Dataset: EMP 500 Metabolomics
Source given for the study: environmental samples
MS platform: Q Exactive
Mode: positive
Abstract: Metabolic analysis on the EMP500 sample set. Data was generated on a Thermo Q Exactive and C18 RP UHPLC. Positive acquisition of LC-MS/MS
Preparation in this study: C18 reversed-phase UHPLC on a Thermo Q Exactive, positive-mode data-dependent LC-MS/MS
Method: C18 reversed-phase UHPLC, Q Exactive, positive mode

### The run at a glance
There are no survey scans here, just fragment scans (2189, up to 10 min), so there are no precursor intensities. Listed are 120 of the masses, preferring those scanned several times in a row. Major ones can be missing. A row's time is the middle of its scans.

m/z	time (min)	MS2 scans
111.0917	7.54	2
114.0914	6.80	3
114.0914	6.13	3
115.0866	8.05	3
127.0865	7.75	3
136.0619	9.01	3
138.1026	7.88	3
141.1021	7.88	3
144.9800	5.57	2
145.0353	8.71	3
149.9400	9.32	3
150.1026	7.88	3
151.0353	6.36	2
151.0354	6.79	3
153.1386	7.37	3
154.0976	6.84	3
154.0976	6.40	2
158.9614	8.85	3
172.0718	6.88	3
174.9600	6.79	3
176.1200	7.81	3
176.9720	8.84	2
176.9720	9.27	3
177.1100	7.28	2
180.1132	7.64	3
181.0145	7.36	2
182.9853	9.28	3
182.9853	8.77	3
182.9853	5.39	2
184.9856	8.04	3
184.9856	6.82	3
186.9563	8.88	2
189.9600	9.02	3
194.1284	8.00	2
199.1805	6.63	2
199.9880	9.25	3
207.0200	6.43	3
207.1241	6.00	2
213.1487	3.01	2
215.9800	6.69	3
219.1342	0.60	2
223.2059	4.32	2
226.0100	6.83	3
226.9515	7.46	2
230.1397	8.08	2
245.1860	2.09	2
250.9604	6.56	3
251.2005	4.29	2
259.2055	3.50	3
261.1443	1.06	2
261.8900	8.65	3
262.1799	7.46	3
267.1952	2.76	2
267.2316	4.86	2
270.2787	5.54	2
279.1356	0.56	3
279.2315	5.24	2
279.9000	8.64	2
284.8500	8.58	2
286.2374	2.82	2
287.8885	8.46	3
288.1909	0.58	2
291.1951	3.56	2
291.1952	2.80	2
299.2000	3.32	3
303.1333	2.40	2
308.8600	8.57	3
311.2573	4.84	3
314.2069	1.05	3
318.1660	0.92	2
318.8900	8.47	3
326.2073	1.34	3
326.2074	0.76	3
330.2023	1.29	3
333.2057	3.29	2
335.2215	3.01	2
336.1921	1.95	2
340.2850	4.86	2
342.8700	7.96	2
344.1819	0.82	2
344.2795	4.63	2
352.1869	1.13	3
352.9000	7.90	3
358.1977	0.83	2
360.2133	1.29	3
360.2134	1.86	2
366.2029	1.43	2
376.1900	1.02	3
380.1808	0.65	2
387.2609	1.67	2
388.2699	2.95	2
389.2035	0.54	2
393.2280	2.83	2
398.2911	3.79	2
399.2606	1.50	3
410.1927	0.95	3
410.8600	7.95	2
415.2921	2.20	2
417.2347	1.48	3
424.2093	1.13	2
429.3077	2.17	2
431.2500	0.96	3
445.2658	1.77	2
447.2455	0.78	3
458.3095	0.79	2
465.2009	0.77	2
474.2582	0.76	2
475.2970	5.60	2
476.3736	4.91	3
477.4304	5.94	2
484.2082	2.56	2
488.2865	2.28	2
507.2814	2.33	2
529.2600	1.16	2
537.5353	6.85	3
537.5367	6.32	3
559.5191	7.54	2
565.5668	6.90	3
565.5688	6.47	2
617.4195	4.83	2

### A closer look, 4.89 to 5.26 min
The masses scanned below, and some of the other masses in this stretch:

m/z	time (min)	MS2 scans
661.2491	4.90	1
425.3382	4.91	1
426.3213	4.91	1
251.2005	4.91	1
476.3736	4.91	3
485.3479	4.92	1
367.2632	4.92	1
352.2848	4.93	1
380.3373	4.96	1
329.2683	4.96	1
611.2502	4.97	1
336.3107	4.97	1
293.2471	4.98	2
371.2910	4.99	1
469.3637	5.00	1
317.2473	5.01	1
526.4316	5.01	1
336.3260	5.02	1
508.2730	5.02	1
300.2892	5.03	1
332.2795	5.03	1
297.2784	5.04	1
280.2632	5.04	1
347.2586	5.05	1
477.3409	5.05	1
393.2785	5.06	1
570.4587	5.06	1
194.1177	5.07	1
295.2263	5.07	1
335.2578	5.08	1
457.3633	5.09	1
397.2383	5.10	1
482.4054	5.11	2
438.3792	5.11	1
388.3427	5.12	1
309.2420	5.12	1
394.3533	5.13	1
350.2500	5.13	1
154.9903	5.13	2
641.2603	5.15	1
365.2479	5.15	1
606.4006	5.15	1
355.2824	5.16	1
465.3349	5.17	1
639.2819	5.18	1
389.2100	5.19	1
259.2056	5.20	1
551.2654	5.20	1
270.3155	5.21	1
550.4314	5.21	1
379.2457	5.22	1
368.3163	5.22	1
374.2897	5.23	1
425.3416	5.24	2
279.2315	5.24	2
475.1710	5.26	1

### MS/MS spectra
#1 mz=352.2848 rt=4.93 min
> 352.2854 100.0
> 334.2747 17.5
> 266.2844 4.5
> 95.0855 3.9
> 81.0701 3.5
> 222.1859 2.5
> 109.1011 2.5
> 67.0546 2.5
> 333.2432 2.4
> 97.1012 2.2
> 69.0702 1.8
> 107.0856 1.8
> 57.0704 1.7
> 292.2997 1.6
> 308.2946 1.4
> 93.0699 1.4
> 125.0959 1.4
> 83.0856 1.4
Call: Ion C21H38NO3+, likely [M+H]+ of C21H37NO3; structure open. Confidence 0.84.
Assigned peaks: 57.0704: C4H9+ | 67.0546: C5H7+ | 69.0702: C5H9+ | 81.0701: C6H9+ | 83.0856: C6H11+ | 93.0699: C7H9+ | 95.0855: C7H11+ | 97.1012: C7H13+ | 107.0856: C8H11+ | 109.1011: C8H13+ | 125.0959: C8H13O+ | 222.1859: C14H24NO+ | 266.2844: C18H36N+ (loss of C3H2O3) | 308.2946: C20H38NO+ (loss of CO2) | 334.2747: C21H36NO2+ (loss of H2O) | 352.2854: precursor
Candidates for C21H37NO3 [M+H]+, with the chance of each: 5% melophlin S, CCCCCCCCCC(C)CCCC(O)=C1C(=O)C(C)N(C)C1=O | 4% melophlin Q, CC(C)CCCCCCCCCCCC(O)=C1C(=O)C(C)N(C)C1=O | 4% melophlin R, CCC(C)CCCCCCCCCCC(O)=C1C(=O)C(C)N(C)C1=O | 87% none of these

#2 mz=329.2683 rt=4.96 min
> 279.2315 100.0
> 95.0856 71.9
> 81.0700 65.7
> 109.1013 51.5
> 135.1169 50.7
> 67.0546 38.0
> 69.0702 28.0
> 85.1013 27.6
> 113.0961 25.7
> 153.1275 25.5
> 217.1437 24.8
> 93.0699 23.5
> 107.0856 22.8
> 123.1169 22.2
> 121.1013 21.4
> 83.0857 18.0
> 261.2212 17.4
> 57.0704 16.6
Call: Ion C19H37O4+, likely [M+H]+ of C19H36O4; structure open. Confidence 0.84.
Assigned peaks: 57.0704: C4H9+ | 67.0546: C5H7+ | 69.0702: C5H9+ | 81.0700: C6H9+ | 83.0857: C6H11+ | 85.1013: C6H13+ | 93.0699: C7H9+ | 95.0856: C7H11+ | 107.0856: C8H11+ | 109.1013: C8H13+ | 113.0961: C7H13O+ | 121.1013: C9H13+ | 123.1169: C9H15+ | 135.1169: C10H15+ | 153.1275: C10H17O+ | 217.1437: C11H21O4+ | 261.2212: C18H29O+ | 279.2315: C18H31O2+

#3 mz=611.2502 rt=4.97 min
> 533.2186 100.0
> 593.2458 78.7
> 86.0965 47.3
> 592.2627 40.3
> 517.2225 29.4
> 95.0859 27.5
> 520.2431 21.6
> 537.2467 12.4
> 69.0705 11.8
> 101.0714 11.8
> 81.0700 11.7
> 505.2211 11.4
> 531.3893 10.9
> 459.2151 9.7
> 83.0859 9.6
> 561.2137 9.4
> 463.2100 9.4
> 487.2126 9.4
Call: Ion C34H35N4O7+, likely [M+H]+ of C34H34N4O7; structure open. Confidence 0.84. Class: Tetrapyrroles and derivatives.
Assigned peaks: 69.0705: C5H9+ | 81.0700: C6H9+ | 83.0859: C6H11+ | 86.0965: C5H12N+ | 95.0859: C7H11+ | 101.0714: C4H9N2O+ | 463.2100: C28H31O6+ | 533.2186: C32H29N4O4+ (loss of C2H6O3) | 561.2137: C33H29N4O5+
Candidates for C34H34N4O7 [M+H]+, with the chance of each: 13% C=Cc1c(C)c2cc3[nH]c(cc4nc(cc5nc(cc1[nH]2)C(C(O)O)=C5CCC(=O)O)C(CCC(=O)O)=C4C)c(CO)c3C=C | 9% C=CC1=C(C)C2=NC1=CC1=NC(=C(CC)C1=CO)C=c1[nH]c(c(C(=O)O)c1C)=C(CC(=O)O)C1=NC(=C2)C(C)C1CCC(=O)O | 78% none of these

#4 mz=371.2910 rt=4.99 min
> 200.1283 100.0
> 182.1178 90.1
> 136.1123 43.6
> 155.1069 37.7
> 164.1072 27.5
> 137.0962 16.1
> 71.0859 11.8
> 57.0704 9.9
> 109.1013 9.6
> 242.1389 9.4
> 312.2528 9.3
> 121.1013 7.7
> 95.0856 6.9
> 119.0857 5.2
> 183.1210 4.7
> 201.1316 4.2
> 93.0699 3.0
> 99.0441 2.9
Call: Ion C20H39N2O4+, likely [M+NH4]+ of C20H35NO4; structure open. Confidence 0.98.
Assigned peaks: 57.0704: C4H9+ | 71.0859: C5H11+ | 95.0856: C7H11+ | 109.1013: C8H13+ | 119.0857: C9H11+ | 121.1013: C9H13+ | 136.1123: C9H14N+ | 137.0962: C9H13O+ | 155.1069: C9H15O2+ | 164.1072: C10H14NO+ | 182.1178: C10H16NO2+ | 200.1283: C10H18NO3+ | 242.1389: C12H20NO4+ | 312.2528: C18H34NO3+ (loss of C2H5NO)

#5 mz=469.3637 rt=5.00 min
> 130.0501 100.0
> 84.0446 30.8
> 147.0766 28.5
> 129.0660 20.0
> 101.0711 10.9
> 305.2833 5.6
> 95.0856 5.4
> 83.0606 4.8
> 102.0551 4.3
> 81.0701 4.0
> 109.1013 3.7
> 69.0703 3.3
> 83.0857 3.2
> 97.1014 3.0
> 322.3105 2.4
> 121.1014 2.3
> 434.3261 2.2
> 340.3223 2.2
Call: Ion C26H49N2O5+, likely [M+H]+ of C26H48N2O5; structure open. Confidence 0.90. Class: Carboxylic acids and derivatives.
Assigned peaks: 81.0701: C6H9+ | 83.0606: C4H7N2+ | 84.0446: C4H6NO+ | 95.0856: C7H11+ | 101.0711: C4H9N2O+ | 102.0551: C4H8NO2+ | 129.0660: C5H9N2O2+ | 130.0501: C5H8NO3+ | 147.0766: C5H11N2O3+ | 305.2833: C21H37O+
Candidates for C26H48N2O5 [M+H]+, with the chance of each: 17% CC(=O)CCCCCCCCCCCCCCCCCCC(=O)NC(CCC(N)=O)C(=O)O (in silico) | 83% none of these

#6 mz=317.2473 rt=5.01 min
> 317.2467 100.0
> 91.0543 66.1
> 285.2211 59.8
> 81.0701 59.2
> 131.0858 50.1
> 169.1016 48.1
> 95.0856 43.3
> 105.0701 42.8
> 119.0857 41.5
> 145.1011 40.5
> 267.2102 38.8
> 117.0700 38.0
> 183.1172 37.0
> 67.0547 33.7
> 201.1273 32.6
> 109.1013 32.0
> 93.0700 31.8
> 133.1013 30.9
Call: Composition C21H33O2+; not identified further. Confidence 1.00.
Assigned peaks: 67.0547: C5H7+ | 81.0701: C6H9+ | 91.0543: C7H7+ | 93.0700: C7H9+ | 95.0856: C7H11+ | 105.0701: C8H9+ | 109.1013: C8H13+ | 117.0700: C9H9+ | 119.0857: C9H11+ | 131.0858: C10H11+ | 133.1013: C10H13+ | 145.1011: C11H13+ | 169.1016: C13H13+ | 201.1273: C14H17O+ | 267.2102: C20H27+ | 285.2211: C20H29O+ (loss of CH4O) | 317.2467: precursor

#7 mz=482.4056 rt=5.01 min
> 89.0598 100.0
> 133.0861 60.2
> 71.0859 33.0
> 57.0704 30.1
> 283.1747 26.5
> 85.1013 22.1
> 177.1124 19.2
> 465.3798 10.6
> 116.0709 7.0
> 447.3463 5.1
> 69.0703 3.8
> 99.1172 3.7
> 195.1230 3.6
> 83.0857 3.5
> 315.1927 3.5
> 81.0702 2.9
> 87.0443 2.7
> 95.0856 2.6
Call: Ion C25H56NO7+, likely [M+NH4]+ of C25H52O7; structure open. Confidence 0.99. Class: Organooxygen compounds.
Assigned peaks: 57.0704: C4H9+ | 71.0859: C5H11+ | 85.1013: C6H13+ | 283.1747: C12H27O7+ | 465.3798: C25H53O7+ (loss of NH3)

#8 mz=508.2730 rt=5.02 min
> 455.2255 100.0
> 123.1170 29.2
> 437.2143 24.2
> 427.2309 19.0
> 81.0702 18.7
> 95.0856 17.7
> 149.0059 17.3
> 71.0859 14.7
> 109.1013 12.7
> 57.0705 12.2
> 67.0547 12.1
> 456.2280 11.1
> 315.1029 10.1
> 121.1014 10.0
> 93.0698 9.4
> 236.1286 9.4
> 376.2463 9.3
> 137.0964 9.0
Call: Tentative formulas, best first: C27H42NO6S+ 0.60. Assuming C27H42NO6S+: fragments: 455.2255 C27H35O4S+, 437.2143 C27H33O3S+, 427.2309 C26H35O3S+, 376.2463 C22H34NO4+, 236.1286 C13H18NO3+, 149.0059 C8H5OS+, 137.0964 C9H13O+, 123.1170 C9H15+, 121.1014 C9H13+, 109.1013 C8H13+, 95.0856 C7H11+, 93.0698 C7H9+, 81.0702 C6H9+, 71.0859 C5H11+, 67.0547 C5H7+, 57.0705 C4H9+.

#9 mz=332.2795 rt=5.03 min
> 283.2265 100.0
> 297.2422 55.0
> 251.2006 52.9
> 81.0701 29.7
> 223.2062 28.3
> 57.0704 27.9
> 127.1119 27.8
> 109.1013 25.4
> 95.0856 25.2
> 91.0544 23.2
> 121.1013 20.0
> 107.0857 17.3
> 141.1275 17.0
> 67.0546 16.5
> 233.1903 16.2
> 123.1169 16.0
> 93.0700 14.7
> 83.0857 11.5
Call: Ion C18H38NO4+, likely [M+NH4]+ of C18H34O4; structure open. Confidence 0.96. Class: Fatty Acyls.
Assigned peaks: 57.0704: C4H9+ | 67.0546: C5H7+ | 81.0701: C6H9+ | 83.0857: C6H11+ | 91.0544: C7H7+ | 93.0700: C7H9+ | 95.0856: C7H11+ | 107.0857: C8H11+ | 109.1013: C8H13+ | 121.1013: C9H13+ | 123.1169: C9H15+ | 127.1119: C8H15O+ | 141.1275: C9H17O+ | 223.2062: C15H27O+ | 233.1903: C16H25O+ | 251.2006: C16H27O2+ | 283.2265: C17H31O3+ | 297.2422: C18H33O3+ (loss of H2O + NH3)

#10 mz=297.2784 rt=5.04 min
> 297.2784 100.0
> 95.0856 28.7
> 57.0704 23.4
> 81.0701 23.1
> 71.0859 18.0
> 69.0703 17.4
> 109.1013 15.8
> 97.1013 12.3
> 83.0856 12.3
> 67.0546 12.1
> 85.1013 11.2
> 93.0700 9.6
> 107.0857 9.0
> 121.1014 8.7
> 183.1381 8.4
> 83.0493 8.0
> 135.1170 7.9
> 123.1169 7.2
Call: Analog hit: FA 22:1 | [M+H]+ | delta -42.0470 | -C3H6. That gives C19H36O2 ([M+H]+). Most simply C3H6 fewer (shorter chain), position undetermined. The scaffold is a hypothesis.
Assigned peaks: 57.0704: C4H9+ | 67.0546: C5H7+ | 69.0703: C5H9+ | 71.0859: C5H11+ | 81.0701: C6H9+ | 83.0493: C5H7O+ | 83.0856: C6H11+ | 85.1013: C6H13+ | 93.0700: C7H9+ | 95.0856: C7H11+ | 97.1013: C7H13+ | 107.0857: C8H11+ | 109.1013: C8H13+ | 121.1014: C9H13+ | 123.1169: C9H15+ | 135.1170: C10H15+ | 297.2784: precursor

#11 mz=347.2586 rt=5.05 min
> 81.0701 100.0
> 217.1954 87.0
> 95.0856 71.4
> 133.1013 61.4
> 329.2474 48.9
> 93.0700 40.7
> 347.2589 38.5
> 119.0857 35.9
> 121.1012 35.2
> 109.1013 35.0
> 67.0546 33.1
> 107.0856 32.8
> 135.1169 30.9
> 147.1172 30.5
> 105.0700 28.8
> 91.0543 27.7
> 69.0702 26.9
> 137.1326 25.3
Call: Composition C22H35O3+; not identified further. Confidence 1.00.
Assigned peaks: 67.0546: C5H7+ | 69.0702: C5H9+ | 81.0701: C6H9+ | 91.0543: C7H7+ | 93.0700: C7H9+ | 95.0856: C7H11+ | 105.0700: C8H9+ | 107.0856: C8H11+ | 109.1013: C8H13+ | 119.0857: C9H11+ | 121.1012: C9H13+ | 133.1013: C10H13+ | 135.1169: C10H15+ | 137.1326: C10H17+ | 147.1172: C11H15+ | 217.1954: C16H25+ | 329.2474: C22H33O2+ (loss of H2O) | 347.2589: precursor

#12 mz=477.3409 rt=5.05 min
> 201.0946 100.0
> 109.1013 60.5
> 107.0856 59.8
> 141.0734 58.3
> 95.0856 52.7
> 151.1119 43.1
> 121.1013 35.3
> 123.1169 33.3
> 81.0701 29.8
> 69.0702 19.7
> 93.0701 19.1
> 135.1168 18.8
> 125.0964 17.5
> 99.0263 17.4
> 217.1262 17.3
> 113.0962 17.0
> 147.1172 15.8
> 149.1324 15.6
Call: Tentative formulas, best first: C29H49O3S+ 0.09. Fragments with one fitting formula: 149.1324 C11H17+, 147.1172 C11H15+, 135.1168 C10H15+, 123.1169 C9H15+, 121.1013 C9H13+, 109.1013 C8H13+, 107.0856 C8H11+, 95.0856 C7H11+, 93.0701 C7H9+, 81.0701 C6H9+, 69.0702 C5H9+.

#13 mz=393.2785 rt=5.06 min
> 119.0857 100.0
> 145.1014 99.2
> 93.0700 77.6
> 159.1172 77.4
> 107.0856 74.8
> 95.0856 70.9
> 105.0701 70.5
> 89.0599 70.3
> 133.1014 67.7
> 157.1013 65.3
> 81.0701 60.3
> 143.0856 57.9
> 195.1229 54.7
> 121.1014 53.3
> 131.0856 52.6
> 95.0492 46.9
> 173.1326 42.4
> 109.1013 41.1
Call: Ion C27H37O2+, likely [M+H]+ of C27H36O2; structure open. Confidence 0.74.
Assigned peaks: 81.0701: C6H9+ | 93.0700: C7H9+ | 95.0492: C6H7O+ | 95.0856: C7H11+ | 105.0701: C8H9+ | 107.0856: C8H11+ | 109.1013: C8H13+ | 119.0857: C9H11+ | 121.1014: C9H13+ | 131.0856: C10H11+ | 133.1014: C10H13+ | 143.0856: C11H11+ | 145.1014: C11H13+ | 157.1013: C12H13+ | 159.1172: C12H15+ | 173.1326: C13H17+
Candidates for C27H36O2 [M+H]+, with the chance of each: 37% 3-hydroxy-10'-apo-alpha-carotenal, CC(C=CC=O)=CC=CC=C(C)C=CC=C(C)C=CC1C(C)=CC(O)CC1(C)C | 63% none of these

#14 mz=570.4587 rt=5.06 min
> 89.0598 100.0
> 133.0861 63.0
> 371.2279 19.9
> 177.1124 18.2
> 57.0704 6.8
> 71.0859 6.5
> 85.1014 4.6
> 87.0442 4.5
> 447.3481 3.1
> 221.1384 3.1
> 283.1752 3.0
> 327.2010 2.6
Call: Ion C29H64NO9+, likely [M+NH4]+ of C29H60O9; structure open. Confidence 0.96. Class: Organooxygen compounds.
Assigned peaks: 57.0704: C4H9+ | 71.0859: C5H11+ | 85.1014: C6H13+ | 87.0442: C4H7O2+ | 89.0598: C4H9O2+ | 133.0861: C6H13O3+ | 177.1124: C8H17O4+ | 371.2279: C16H35O9+
Candidates for C29H60O9 [M+NH4]+, with the chance of each: 26% CCCCCCCCCCCC(C)OCCOCCOCCOCCOCCOCCOCCOCCO | 14% CCCCCCCCCCCCCOCCOCCOCCOCCOCCOCCOCCOCCO | 4% CCCCCCCCCCC(CC)OCCOCCOCCOCCOCCOCCOCCOCCO (in silico) | 3% CCCCCCC(CCCCCC)OCCOCCOCCOCCOCCOCCOCCOCCO (in silico) | 53% none of these

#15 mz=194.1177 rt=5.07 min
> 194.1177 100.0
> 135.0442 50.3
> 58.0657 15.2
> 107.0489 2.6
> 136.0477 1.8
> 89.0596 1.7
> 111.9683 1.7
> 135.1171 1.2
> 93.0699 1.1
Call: Ion C11H16NO2+, likely [M]+ of C11H16NO2; structure open. Confidence 0.88.
Assigned peaks: 58.0657: C3H8N+ | 107.0489: C7H7O+ (loss of C4H9NO) | 135.0442: C8H7O2+ (loss of C3H9N) | 194.1177: precursor
Candidates for C11H16NO2 [M]+, with the chance of each: 57% (4-carboxyphenyl)methyl-trimethylazanium, C[N+](C)(C)Cc1ccc(C(=O)O)cc1 | 6% (3-carboxyphenyl)methyl-trimethylazanium, C[N+](C)(C)Cc1cccc(C(=O)O)c1 | 37% none of these

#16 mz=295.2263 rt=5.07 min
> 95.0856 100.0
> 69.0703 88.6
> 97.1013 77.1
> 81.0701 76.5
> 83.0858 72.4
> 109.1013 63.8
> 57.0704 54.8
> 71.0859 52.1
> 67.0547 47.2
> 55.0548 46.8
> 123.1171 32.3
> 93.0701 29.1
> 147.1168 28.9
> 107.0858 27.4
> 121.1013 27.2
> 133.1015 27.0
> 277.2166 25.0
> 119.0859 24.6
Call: Composition C18H31O3+; not identified further. Confidence 1.00.
Assigned peaks: 55.0548: C4H7+ | 57.0704: C4H9+ | 67.0547: C5H7+ | 69.0703: C5H9+ | 71.0859: C5H11+ | 81.0701: C6H9+ | 83.0858: C6H11+ | 93.0701: C7H9+ | 95.0856: C7H11+ | 97.1013: C7H13+ | 107.0858: C8H11+ | 109.1013: C8H13+ | 119.0859: C9H11+ | 121.1013: C9H13+ | 123.1171: C9H15+ | 133.1015: C10H13+ | 147.1168: C11H15+ | 277.2166: C18H29O2+ (loss of H2O)

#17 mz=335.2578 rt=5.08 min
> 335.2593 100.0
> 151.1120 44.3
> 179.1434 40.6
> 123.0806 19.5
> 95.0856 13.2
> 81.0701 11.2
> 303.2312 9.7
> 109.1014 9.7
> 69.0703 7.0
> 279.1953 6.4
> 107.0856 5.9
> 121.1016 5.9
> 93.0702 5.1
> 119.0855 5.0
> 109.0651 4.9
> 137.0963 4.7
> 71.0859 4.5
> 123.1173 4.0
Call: Composition C21H35O3+; not identified further. Confidence 1.00.
Assigned peaks: 69.0703: C5H9+ | 71.0859: C5H11+ | 81.0701: C6H9+ | 93.0702: C7H9+ | 95.0856: C7H11+ | 107.0856: C8H11+ | 109.0651: C7H9O+ | 109.1014: C8H13+ | 119.0855: C9H11+ | 121.1016: C9H13+ | 123.0806: C8H11O+ | 123.1173: C9H15+ | 137.0963: C9H13O+ | 151.1120: C10H15O+ | 179.1434: C12H19O+ | 279.1953: C17H27O3+ (loss of C4H8) | 303.2312: C20H31O2+ (loss of CH4O) | 335.2593: precursor

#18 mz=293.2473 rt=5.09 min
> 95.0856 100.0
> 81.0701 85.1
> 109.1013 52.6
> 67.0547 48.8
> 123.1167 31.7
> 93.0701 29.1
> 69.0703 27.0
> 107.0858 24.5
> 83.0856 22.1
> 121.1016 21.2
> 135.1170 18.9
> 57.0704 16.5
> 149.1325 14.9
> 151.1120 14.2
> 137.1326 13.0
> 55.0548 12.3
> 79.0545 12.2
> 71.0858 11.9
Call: Elutes with scan 2, and together they fit one molecule, C19H36O4, as [M+H]+ there and [M+H-2H2O]+ here. From this scan alone: Tentatively the lipid FA 18:3 methyl ester (C19H32O2, [M+H]+). Confidence 0.58.
Assigned peaks: 55.0548: C4H7+ | 57.0704: C4H9+ | 67.0547: C5H7+ | 69.0703: C5H9+ | 71.0858: C5H11+ | 79.0545: C6H7+ | 81.0701: C6H9+ | 83.0856: C6H11+ | 93.0701: C7H9+ | 95.0856: C7H11+ | 107.0858: C8H11+ | 109.1013: C8H13+ | 121.1016: C9H13+ | 123.1167: C9H15+ | 135.1170: C10H15+ | 137.1326: C10H17+ | 149.1325: C11H17+ | 151.1120: C10H15O+

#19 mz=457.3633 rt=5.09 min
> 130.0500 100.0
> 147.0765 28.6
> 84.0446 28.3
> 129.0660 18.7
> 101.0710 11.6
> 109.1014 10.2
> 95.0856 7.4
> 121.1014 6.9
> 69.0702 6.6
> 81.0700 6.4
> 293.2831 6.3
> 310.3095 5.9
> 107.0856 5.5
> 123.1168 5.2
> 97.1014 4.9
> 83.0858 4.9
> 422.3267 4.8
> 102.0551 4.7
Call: Ion C25H49N2O5+, likely [M+H]+ of C25H48N2O5; structure open. Confidence 0.97. Class: Carboxylic acids and derivatives.
Assigned peaks: 69.0702: C5H9+ | 81.0700: C6H9+ | 83.0858: C6H11+ | 84.0446: C4H6NO+ | 95.0856: C7H11+ | 97.1014: C7H13+ | 101.0710: C4H9N2O+ | 102.0551: C4H8NO2+ | 107.0856: C8H11+ | 109.1014: C8H13+ | 121.1014: C9H13+ | 123.1168: C9H15+ | 129.0660: C5H9N2O2+ | 130.0500: C5H8NO3+ | 147.0765: C5H11N2O3+ | 293.2831: C20H37O+ | 310.3095: C20H40NO+ | 422.3267: C25H44NO4+ (loss of H2O + NH3)
Candidates for C25H48N2O5 [M+H]+, with the chance of each: 20% CCCCCCCCCCCCCCCCCC(O)CC(=O)NC(CCC(N)=O)C(=O)O (in silico) | 80% none of these

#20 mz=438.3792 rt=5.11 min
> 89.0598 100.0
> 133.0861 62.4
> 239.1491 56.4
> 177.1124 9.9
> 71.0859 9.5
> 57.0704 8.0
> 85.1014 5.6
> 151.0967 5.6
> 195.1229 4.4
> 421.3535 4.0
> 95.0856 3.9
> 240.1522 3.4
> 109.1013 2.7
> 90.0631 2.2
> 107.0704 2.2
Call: Ion C23H52NO6+, likely [M+NH4]+ of C23H48O6; structure open. Confidence 0.96. Class: Organooxygen compounds.
Assigned peaks: 57.0704: C4H9+ | 71.0859: C5H11+ | 85.1014: C6H13+ | 151.0967: C6H15O4+ | 195.1229: C8H19O5+ | 239.1491: C10H23O6+ | 421.3535: C23H49O6+ (loss of NH3)
Candidates for C23H48O6 [M+NH4]+, with the chance of each: 22% 2-[2-[2-[2-(2-tridecoxyethoxy)ethoxy]ethoxy]ethoxy]ethanol, CCCCCCCCCCCCCOCCOCCOCCOCCOCCO | 5% CCCCCCCCCCCC(C)OCCOCCOCCOCCOCCO (in silico) | 73% none of these

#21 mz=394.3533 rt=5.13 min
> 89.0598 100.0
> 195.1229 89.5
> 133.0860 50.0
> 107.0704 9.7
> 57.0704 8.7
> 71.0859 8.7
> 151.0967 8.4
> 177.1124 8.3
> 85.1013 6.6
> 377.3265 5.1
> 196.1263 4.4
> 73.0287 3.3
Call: Ion C21H48NO5+, likely [M+NH4]+ of C21H44O5; structure open. Confidence 0.98. Class: Organooxygen compounds.
Assigned peaks: 57.0704: C4H9+ | 71.0859: C5H11+ | 85.1013: C6H13+ | 107.0704: C4H11O3+ | 151.0967: C6H15O4+ | 195.1229: C8H19O5+ | 377.3265: C21H45O5+ (loss of NH3)
Candidates for C21H44O5 [M+NH4]+, with the chance of each: 13% 2-[2-[2-(2-tridecoxyethoxy)ethoxy]ethoxy]ethanol, CCCCCCCCCCCCCOCCOCCOCCOCCO | 6% 2-[2-[2-(2-tridecan-7-yloxyethoxy)ethoxy]ethoxy]ethanol, CCCCCCC(CCCCCC)OCCOCCOCCOCCO | 4% CCCCCCCCCCCC(C)OCCOCCOCCOCCO (in silico) | 77% none of these

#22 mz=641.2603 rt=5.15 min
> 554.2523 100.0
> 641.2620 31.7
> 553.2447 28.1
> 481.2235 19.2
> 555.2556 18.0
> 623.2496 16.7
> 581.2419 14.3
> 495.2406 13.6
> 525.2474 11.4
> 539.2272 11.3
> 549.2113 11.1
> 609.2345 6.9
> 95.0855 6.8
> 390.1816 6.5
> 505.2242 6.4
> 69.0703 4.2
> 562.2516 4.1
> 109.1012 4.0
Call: Ion C35H37N4O8+, likely [M+H]+ of C35H36N4O8; structure open.

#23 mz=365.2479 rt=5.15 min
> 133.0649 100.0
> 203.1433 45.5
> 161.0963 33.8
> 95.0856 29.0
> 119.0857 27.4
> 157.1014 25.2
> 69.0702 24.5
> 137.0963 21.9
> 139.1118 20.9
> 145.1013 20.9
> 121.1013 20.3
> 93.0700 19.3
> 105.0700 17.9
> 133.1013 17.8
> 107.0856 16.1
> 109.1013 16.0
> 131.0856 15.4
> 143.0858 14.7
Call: Ion C25H33O2+, likely [M+H]+ of C25H32O2; structure open. Confidence 0.99. Class: Prenol lipids.
Assigned peaks: 69.0702: C5H9+ | 93.0700: C7H9+ | 95.0856: C7H11+ | 105.0700: C8H9+ | 107.0856: C8H11+ | 109.1013: C8H13+ | 119.0857: C9H11+ | 121.1013: C9H13+ | 131.0856: C10H11+ | 133.0649: C9H9O+ | 133.1013: C10H13+ | 137.0963: C9H13O+ | 139.1118: C9H15O+ | 143.0858: C11H11+ | 145.1013: C11H13+ | 157.1014: C12H13+ | 161.0963: C11H13O+ | 203.1433: C14H19O+
Candidates for C25H32O2 [M+H]+, with the chance of each: 9% CC(C=O)=CC=CC=C(C)C=CC=C(C)C=CC1=C(C)C(=O)CCC1(C)C (in silico) | 4% CC(C=CC1=C(O)CCCC1(C)C)=CC=CC(C)=Cc1ccc(O)c(C)c1 | 87% none of these

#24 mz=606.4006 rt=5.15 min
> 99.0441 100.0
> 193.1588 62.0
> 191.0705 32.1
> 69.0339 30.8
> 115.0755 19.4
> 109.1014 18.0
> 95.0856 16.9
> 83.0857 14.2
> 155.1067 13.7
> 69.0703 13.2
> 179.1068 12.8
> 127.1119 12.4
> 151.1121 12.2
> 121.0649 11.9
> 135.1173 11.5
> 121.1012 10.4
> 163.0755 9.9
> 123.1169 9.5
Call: Tentative formulas, best first: C34H56NO8+ 0.38. Fragments with one fitting formula: 135.1173 C10H15+, 123.1169 C9H15+, 121.1012 C9H13+, 109.1014 C8H13+, 95.0856 C7H11+, 83.0857 C6H11+, 69.0703 C5H9+, 69.0339 C4H5O+.

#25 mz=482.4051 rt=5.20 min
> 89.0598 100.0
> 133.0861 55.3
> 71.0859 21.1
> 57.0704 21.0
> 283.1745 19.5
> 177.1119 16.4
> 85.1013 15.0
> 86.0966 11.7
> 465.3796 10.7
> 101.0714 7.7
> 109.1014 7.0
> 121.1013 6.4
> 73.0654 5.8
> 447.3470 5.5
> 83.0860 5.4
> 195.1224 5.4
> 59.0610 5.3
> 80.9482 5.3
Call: Ion C25H56NO7+, likely [M+NH4]+ of C25H52O7; structure open. Confidence 0.96. Class: Organooxygen compounds.
Assigned peaks: 57.0704: C4H9+ | 71.0859: C5H11+ | 73.0654: C4H9O+ | 83.0860: C6H11+ | 85.1013: C6H13+ | 109.1014: C8H13+ | 121.1013: C9H13+ | 195.1224: C8H19O5+ | 283.1745: C12H27O7+ | 465.3796: C25H53O7+ (loss of NH3)

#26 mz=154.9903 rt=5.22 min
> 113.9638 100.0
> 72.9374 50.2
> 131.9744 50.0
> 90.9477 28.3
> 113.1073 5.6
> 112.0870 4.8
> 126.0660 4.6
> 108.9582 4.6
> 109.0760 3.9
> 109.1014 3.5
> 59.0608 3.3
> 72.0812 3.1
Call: Reads as inorganic or metal-containing ion. Confidence 0.80.

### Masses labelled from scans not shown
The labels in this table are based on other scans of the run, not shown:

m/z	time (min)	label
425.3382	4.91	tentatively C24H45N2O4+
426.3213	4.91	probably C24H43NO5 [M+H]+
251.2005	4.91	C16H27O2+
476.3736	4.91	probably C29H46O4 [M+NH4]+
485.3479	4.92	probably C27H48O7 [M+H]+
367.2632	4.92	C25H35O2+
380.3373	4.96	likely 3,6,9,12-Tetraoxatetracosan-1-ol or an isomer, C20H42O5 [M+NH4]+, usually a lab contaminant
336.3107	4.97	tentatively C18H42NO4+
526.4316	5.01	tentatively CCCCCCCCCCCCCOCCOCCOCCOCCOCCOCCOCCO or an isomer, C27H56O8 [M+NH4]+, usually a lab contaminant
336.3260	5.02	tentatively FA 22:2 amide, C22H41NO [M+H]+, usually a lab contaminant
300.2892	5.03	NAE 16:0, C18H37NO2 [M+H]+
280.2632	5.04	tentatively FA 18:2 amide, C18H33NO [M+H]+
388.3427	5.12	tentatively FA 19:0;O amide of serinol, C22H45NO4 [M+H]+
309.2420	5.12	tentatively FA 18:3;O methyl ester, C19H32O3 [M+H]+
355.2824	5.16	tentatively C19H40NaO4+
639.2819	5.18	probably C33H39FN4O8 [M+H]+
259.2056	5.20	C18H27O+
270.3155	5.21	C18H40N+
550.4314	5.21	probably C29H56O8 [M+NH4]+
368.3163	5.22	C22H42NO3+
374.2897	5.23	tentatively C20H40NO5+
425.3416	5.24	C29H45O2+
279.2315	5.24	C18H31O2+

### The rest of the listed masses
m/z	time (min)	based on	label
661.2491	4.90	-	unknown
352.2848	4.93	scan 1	probably C21H37NO3 [M+H]+
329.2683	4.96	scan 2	probably C19H36O4 [M+H]+
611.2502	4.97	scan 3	probably C34H34N4O7 [M+H]+
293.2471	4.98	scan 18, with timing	tentatively FA 18:3 methyl ester, C19H32O2 [M+H]+, though it may just be [M+H-2H2O]+ of the molecule that gives 329.2683 (C19H36O4)
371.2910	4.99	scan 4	probably C20H35NO4 [M+NH4]+
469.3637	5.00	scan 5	probably C26H48N2O5 [M+H]+
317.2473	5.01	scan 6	C21H33O2+
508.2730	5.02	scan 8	unknown
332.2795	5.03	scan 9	probably C18H34O4 [M+NH4]+
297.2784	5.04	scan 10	probably C19H36O2 [M+H]+
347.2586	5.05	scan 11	C22H35O3+
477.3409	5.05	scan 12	unknown
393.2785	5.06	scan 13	probably C27H36O2 [M+H]+
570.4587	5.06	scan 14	probably C29H60O9 [M+NH4]+, in a PEG-type series, so probably a contaminant
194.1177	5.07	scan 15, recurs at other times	probably C11H16NO2 [M]+ (perhaps background, or a peak's tail)
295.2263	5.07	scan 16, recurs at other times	C18H31O3+ (perhaps background, or a peak's tail)
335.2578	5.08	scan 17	C21H35O3+
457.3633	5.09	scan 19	probably C25H48N2O5 [M+H]+
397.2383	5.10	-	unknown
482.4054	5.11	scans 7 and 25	probably C25H52O7 [M+NH4]+, in a PEG-type series, so probably a contaminant
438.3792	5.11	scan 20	probably C23H48O6 [M+NH4]+, in a PEG-type series, so probably a contaminant
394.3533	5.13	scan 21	probably C21H44O5 [M+NH4]+, in a PEG-type series, so probably a contaminant
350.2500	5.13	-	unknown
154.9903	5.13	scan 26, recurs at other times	probably an inorganic or metal-containing ion (perhaps background, or a peak's tail)
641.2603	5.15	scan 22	probably C35H36N4O8 [M+H]+
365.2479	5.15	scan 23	probably C25H32O2 [M+H]+
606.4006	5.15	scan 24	unknown
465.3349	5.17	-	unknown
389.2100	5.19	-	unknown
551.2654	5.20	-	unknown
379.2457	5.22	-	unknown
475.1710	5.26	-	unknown